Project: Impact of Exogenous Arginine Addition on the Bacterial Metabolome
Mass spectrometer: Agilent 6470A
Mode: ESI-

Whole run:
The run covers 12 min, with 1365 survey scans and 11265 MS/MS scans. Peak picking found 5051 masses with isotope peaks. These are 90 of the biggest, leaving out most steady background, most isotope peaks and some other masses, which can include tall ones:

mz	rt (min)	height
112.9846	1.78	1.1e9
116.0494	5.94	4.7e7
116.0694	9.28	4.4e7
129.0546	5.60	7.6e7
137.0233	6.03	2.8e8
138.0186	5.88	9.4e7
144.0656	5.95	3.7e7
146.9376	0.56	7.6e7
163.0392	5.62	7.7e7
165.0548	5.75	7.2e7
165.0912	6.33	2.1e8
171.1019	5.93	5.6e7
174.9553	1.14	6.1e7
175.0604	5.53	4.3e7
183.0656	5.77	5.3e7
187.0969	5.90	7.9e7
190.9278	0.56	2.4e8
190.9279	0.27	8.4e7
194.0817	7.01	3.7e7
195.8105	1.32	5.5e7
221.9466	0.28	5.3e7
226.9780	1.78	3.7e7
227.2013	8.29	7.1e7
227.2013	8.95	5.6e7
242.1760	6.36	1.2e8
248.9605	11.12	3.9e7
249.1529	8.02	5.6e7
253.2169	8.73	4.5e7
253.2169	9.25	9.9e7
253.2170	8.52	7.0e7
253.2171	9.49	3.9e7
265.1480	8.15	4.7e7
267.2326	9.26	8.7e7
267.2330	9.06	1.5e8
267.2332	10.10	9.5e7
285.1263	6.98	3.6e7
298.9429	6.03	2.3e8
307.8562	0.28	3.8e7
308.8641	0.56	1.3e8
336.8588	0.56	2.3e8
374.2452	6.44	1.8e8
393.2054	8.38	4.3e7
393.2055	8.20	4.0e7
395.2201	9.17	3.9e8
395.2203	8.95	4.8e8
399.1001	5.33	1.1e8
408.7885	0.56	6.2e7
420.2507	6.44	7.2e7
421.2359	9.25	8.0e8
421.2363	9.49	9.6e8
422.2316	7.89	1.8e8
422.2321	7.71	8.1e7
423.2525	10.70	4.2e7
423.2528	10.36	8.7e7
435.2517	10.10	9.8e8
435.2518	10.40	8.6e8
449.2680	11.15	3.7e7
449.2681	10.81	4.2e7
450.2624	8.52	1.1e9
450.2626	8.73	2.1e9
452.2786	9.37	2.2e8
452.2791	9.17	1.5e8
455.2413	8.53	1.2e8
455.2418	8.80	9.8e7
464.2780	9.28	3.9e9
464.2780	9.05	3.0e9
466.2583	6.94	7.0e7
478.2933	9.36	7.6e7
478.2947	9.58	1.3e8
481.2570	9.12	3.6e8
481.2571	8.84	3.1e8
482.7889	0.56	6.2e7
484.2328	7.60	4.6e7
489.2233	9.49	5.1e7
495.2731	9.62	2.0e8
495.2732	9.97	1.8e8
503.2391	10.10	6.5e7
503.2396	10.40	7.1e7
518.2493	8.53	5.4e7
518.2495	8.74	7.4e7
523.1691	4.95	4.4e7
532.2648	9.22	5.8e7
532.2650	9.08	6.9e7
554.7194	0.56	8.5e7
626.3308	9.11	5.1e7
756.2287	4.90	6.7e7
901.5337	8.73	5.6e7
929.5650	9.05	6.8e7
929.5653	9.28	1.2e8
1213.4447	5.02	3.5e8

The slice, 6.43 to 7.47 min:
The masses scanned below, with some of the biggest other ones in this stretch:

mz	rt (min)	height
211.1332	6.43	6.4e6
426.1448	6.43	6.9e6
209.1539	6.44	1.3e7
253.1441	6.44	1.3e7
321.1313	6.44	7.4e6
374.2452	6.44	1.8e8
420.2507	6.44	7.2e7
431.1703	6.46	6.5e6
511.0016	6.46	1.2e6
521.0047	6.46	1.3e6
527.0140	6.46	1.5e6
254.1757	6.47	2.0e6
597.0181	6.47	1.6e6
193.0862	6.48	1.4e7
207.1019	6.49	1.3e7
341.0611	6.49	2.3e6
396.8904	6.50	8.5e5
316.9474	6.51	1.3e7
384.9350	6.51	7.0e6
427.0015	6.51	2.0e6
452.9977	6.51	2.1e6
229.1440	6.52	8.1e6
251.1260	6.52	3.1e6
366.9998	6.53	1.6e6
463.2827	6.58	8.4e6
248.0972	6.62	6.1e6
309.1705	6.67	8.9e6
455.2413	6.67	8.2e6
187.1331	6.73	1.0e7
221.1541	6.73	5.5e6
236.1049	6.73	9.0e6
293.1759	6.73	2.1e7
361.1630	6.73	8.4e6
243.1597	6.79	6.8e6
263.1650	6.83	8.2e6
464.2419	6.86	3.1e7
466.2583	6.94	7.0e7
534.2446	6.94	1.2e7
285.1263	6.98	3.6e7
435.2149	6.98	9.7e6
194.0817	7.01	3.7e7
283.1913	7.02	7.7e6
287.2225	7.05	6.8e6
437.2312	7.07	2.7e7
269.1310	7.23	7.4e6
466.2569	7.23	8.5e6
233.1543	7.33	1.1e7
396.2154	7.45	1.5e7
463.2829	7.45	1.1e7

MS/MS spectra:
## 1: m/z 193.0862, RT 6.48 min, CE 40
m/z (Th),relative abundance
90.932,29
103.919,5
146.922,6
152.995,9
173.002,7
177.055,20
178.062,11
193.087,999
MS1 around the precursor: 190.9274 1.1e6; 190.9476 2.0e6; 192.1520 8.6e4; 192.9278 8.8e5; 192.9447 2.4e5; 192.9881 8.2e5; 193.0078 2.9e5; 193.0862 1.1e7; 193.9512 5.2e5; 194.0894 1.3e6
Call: Ion formula probably C11H13O3-. Another ion of the same compound would help confirm this.

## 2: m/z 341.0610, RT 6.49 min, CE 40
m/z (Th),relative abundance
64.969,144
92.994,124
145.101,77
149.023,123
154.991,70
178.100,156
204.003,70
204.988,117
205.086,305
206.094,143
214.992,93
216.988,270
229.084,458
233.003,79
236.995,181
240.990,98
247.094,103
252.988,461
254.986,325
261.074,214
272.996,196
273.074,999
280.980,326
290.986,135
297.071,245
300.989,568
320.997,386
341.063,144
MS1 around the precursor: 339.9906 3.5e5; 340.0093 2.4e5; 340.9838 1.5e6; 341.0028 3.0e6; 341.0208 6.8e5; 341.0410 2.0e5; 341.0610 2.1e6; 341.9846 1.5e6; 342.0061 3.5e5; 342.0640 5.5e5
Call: No formula scored well. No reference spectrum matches. The spectrum may be mixed.

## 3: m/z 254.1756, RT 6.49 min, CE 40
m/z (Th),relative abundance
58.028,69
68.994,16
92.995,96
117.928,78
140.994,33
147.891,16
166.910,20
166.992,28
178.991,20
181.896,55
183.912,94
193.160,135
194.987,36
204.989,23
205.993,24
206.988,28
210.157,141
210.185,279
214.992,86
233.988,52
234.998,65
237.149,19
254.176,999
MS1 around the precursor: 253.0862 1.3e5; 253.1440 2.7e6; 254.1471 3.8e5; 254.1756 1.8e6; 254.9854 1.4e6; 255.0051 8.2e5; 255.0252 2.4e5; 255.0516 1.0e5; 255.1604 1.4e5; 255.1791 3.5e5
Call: C14H24NO3-; most likely C14H25NO3 as [M-H]-. No structure assigned.

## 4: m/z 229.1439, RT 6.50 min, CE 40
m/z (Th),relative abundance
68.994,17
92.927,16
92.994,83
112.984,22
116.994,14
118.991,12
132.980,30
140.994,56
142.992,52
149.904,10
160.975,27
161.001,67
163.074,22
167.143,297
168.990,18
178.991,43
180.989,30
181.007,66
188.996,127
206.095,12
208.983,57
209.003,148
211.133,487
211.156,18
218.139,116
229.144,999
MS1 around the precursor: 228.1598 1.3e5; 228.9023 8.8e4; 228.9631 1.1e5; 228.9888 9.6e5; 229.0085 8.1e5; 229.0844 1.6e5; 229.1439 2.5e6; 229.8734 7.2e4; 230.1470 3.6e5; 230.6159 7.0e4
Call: A weak lead: FA 12:1;O2, C12H22O4, [M-H]-. Confidence 0.51.
Annotated peaks: m/z 229.144 C12H21O4- (precursor) | m/z 211.133 C12H19O3- loss of H2O | m/z 167.143 C11H19O- loss of CH2O3

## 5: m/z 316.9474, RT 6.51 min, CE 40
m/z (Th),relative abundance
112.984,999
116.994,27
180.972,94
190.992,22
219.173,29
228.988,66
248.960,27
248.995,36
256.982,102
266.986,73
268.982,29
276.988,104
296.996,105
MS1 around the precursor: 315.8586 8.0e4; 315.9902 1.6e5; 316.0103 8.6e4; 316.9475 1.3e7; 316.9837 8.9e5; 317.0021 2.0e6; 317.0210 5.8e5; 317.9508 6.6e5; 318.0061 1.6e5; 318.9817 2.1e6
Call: Reads as salt cluster ion (C5HO6F6Na2-). Confidence 0.86.

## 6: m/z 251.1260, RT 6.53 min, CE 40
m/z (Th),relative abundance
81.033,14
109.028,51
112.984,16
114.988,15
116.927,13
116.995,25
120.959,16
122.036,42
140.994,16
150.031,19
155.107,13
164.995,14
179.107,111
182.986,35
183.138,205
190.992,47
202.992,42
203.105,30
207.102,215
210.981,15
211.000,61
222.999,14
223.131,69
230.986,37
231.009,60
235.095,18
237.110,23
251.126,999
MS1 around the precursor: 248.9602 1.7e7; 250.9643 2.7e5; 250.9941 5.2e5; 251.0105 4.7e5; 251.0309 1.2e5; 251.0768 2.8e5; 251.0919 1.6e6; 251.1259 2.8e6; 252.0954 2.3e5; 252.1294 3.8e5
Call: Elutes with scan 4, and together they fit one molecule, C12H22O4, as [M-H]- there and [M+Na-2H]- here. That would make the ion C12H20NaO4-.
Annotated peaks: m/z 251.126 C12H20NaO4- (precursor) | m/z 237.110 C11H18NaO4- loss of CH2 | m/z 235.095 C11H16NaO4- loss of CH4 | m/z 223.131 C11H20NaO3- loss of CO | m/z 203.105 C11H16NaO2- loss of CH4O2 | m/z 183.138 C11H19O2- loss of CHNaO2 | m/z 179.107 C11H15O2- | m/z 155.107 C9H15O2- loss of C3H5NaO2 | m/z 112.984 C2H2NaO4- | m/z 109.028 C6H5O2- | m/z 81.033 C5H5O-

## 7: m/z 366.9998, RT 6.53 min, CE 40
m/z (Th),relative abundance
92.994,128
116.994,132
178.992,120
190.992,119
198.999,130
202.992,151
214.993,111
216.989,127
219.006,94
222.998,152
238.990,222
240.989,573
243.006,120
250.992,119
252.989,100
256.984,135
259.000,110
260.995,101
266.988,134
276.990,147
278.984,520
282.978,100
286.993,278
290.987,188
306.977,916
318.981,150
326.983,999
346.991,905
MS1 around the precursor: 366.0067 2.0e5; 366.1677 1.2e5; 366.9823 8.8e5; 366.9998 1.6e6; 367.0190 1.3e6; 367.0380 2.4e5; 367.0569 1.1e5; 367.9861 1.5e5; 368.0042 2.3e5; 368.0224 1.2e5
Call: Losses from the precursor: HF to 346.991, C2H4O2 to 306.977. No formula scored well. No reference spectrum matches. The spectrum may be mixed.

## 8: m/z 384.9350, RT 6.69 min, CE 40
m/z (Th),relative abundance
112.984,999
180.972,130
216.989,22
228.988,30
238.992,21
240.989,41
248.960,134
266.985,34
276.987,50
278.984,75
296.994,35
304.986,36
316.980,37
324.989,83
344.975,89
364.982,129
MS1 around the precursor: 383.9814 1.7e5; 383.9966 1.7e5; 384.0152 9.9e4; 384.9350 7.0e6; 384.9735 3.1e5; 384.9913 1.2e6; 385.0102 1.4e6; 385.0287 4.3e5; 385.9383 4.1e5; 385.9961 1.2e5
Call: Reads as salt cluster ion (C6O6F9Na2-). Confidence 0.96.

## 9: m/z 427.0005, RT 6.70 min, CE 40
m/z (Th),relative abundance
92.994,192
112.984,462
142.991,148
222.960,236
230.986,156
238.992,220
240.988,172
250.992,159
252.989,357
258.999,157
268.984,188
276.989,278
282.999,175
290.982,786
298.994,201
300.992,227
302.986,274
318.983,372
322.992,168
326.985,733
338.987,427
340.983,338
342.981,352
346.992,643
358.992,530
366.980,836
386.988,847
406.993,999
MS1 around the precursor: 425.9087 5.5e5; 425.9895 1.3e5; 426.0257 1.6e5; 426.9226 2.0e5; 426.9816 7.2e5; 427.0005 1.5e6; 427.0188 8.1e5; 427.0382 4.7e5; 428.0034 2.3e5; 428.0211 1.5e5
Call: Losses from the precursor: HF to 406.993, C2H4O2 to 366.980. No formula scored well. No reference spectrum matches. The spectrum may be mixed.

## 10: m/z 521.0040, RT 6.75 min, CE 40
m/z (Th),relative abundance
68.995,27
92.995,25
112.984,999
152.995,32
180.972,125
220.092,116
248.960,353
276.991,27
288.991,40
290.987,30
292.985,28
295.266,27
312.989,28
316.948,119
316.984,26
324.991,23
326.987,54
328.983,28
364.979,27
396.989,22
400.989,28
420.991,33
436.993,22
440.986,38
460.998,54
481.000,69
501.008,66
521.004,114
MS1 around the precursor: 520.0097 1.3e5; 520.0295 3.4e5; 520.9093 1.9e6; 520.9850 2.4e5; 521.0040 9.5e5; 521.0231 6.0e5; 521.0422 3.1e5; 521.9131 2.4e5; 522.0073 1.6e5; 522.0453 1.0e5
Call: Likely inorganic or metal-containing ion. Confidence 0.80. The spectrum may be mixed.

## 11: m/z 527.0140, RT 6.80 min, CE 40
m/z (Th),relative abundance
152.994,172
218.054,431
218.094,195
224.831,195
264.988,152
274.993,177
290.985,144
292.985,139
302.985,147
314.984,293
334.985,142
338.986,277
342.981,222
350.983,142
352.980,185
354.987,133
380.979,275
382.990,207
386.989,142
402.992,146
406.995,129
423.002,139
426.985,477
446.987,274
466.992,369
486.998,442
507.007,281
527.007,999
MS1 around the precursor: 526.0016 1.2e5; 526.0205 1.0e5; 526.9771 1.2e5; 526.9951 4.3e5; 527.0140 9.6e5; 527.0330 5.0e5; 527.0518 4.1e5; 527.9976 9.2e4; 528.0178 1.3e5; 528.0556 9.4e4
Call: Losses from the precursor: HF to 507.007, C2H4O2 to 466.992. No formula scored well. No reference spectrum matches. The spectrum may be mixed.

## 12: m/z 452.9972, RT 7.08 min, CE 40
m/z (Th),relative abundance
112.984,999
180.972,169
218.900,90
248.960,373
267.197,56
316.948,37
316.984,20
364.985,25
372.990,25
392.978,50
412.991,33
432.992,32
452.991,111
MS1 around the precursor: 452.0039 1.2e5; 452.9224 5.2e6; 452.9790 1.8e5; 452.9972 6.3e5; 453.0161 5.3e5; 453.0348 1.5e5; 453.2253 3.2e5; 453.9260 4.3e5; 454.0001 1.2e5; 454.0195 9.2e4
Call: Likely inorganic or metal-containing ion. Confidence 0.80. The spectrum may be mixed.

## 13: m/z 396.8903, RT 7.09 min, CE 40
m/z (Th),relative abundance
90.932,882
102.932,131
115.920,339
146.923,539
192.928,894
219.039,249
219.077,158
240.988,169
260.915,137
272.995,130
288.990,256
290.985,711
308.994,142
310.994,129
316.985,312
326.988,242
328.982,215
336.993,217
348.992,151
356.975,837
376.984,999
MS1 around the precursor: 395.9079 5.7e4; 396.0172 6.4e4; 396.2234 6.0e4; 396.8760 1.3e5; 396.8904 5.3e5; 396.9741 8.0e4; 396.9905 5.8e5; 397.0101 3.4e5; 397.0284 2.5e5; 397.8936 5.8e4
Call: Likely inorganic or metal-containing ion. Confidence 0.80. The spectrum may be mixed.

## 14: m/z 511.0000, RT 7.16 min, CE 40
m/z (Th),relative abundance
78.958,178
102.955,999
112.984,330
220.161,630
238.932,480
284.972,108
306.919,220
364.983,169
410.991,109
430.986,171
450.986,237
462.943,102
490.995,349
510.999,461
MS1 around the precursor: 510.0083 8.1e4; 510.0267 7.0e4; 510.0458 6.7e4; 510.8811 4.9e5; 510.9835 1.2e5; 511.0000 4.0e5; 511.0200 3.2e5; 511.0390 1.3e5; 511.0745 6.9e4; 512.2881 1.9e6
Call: Likely inorganic or metal-containing ion. Confidence 0.80. The spectrum may be mixed.

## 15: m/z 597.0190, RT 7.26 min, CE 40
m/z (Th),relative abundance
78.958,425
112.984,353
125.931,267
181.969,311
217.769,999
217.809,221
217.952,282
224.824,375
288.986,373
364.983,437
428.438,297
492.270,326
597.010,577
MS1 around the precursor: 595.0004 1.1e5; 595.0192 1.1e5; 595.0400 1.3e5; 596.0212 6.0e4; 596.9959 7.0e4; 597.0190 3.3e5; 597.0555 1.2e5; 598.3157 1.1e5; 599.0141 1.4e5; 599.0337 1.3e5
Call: Likely inorganic or metal-containing ion. Confidence 0.65.

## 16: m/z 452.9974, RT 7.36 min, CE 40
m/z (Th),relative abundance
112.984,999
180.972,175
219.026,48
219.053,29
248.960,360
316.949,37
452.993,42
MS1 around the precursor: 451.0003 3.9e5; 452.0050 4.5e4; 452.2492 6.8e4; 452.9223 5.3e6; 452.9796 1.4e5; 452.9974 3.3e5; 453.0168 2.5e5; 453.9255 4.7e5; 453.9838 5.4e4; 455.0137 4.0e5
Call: Likely inorganic or metal-containing ion. Confidence 0.80. The spectrum may be mixed.

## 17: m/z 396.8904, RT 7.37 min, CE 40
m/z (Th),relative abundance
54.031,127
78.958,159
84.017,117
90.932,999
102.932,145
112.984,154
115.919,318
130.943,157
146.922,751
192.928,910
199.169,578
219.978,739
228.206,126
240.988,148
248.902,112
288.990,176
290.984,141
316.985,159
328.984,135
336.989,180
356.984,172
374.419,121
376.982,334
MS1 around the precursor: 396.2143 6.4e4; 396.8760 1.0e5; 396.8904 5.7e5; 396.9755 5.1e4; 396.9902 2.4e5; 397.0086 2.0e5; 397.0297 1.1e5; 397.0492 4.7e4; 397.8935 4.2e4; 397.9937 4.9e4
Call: Likely inorganic or metal-containing ion. Confidence 0.65. The spectrum may be mixed.

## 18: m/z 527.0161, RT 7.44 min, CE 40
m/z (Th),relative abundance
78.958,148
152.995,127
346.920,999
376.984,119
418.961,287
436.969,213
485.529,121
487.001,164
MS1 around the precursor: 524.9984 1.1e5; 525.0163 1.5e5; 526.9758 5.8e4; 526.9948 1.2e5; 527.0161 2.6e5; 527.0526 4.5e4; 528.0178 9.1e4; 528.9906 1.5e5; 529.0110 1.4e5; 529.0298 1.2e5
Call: Likely inorganic or metal-containing ion. Confidence 0.65.

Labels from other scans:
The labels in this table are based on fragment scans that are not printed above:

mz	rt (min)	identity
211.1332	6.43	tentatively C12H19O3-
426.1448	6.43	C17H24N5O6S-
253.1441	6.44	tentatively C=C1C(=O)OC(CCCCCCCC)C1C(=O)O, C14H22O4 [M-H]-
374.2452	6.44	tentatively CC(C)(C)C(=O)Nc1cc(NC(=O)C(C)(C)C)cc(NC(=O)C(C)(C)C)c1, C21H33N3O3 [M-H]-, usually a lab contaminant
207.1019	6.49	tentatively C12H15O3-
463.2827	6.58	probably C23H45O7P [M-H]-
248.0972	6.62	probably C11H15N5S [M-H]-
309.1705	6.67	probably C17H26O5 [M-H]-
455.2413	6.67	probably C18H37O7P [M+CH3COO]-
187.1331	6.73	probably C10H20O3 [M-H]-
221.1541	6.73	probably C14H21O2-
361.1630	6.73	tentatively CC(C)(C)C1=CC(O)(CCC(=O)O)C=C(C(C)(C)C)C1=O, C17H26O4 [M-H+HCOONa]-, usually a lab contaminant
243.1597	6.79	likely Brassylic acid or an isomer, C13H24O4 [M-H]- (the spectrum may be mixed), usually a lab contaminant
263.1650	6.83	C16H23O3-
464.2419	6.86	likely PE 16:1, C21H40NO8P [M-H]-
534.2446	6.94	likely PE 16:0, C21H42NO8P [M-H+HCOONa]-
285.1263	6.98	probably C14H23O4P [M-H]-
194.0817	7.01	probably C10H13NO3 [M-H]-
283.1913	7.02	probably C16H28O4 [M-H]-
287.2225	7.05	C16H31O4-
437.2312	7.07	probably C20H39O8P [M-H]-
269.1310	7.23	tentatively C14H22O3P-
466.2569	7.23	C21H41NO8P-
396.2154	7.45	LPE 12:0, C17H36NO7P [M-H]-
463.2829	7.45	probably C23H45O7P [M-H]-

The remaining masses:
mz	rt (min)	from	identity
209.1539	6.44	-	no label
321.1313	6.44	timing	probably [M-H+HCOONa]- of the molecule that gives 253.1441 (tentatively C=C1C(=O)OC(CCCCCCCC)C1C(=O)O)
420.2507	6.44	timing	probably [M+HCOO]- of the molecule that gives 374.2452 (C21H33N3O3), usually a lab contaminant
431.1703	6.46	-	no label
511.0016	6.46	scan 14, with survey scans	probably an isotope peak of 509.0048
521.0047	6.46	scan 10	probably an inorganic or metal-containing ion
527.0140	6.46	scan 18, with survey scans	probably an isotope peak of 525.0180
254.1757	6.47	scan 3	probably C14H25NO3 [M-H]-
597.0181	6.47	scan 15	probably an inorganic or metal-containing ion
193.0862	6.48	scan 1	tentatively C11H13O3-
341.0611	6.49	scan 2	no label
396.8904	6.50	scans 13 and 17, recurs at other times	probably an inorganic or metal-containing ion (perhaps background, or a peak's tail)
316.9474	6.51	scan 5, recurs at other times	probably a salt cluster ion (perhaps background, or a peak's tail)
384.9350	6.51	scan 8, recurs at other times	probably a salt cluster ion (perhaps background, or a peak's tail)
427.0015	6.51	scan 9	no label
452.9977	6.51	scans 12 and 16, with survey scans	probably an isotope peak of 451.0014
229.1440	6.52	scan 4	tentatively FA 12:1;O2, C12H22O4 [M-H]-
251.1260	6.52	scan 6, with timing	probably [M+Na-2H]- of the molecule that gives 229.1440 (tentatively FA 12:1;O2)
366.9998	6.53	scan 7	no label
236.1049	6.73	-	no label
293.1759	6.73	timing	probably [M-H]- of the molecule that gives 361.1630 (tentatively CC(C)(C)C1=CC(O)(CCC(=O)O)C=C(C(C)(C)C)C1=O), usually a lab contaminant
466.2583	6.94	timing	probably [M-H]- of the molecule that gives 534.2446 (likely PE 16:0)
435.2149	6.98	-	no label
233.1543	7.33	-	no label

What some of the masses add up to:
- At 6.44 min, 2 masses probably come from one molecule, tentatively CC(C)(C)C(=O)Nc1cc(NC(=O)C(C)(C)C)cc(NC(=O)C(C)(C)C)c1 (C21H33N3O3), usually a lab contaminant: 374.2452 [M-H]- and 420.2507 [M+HCOO]-.
- At 6.44 min, 2 masses probably come from one molecule, tentatively C=C1C(=O)OC(CCCCCCCC)C1C(=O)O (C14H22O4): 253.1441 [M-H]- and 321.1313 [M-H+HCOONa]-.
- At 6.52 min, 2 masses probably come from one molecule, tentatively FA 12:1;O2 (C12H22O4): 229.1440 [M-H]- and 251.1260 [M+Na-2H]-.
- At 6.73 min, 2 masses probably come from one molecule, tentatively CC(C)(C)C1=CC(O)(CCC(=O)O)C=C(C(C)(C)C)C1=O (C17H26O4), usually a lab contaminant: 361.1630 [M-H+HCOONa]- and 293.1759 [M-H]-.
- At 6.94 min, 2 masses probably come from one molecule, likely PE 16:0 (C21H42NO8P): 534.2446 [M-H+HCOONa]- and 466.2583 [M-H]-.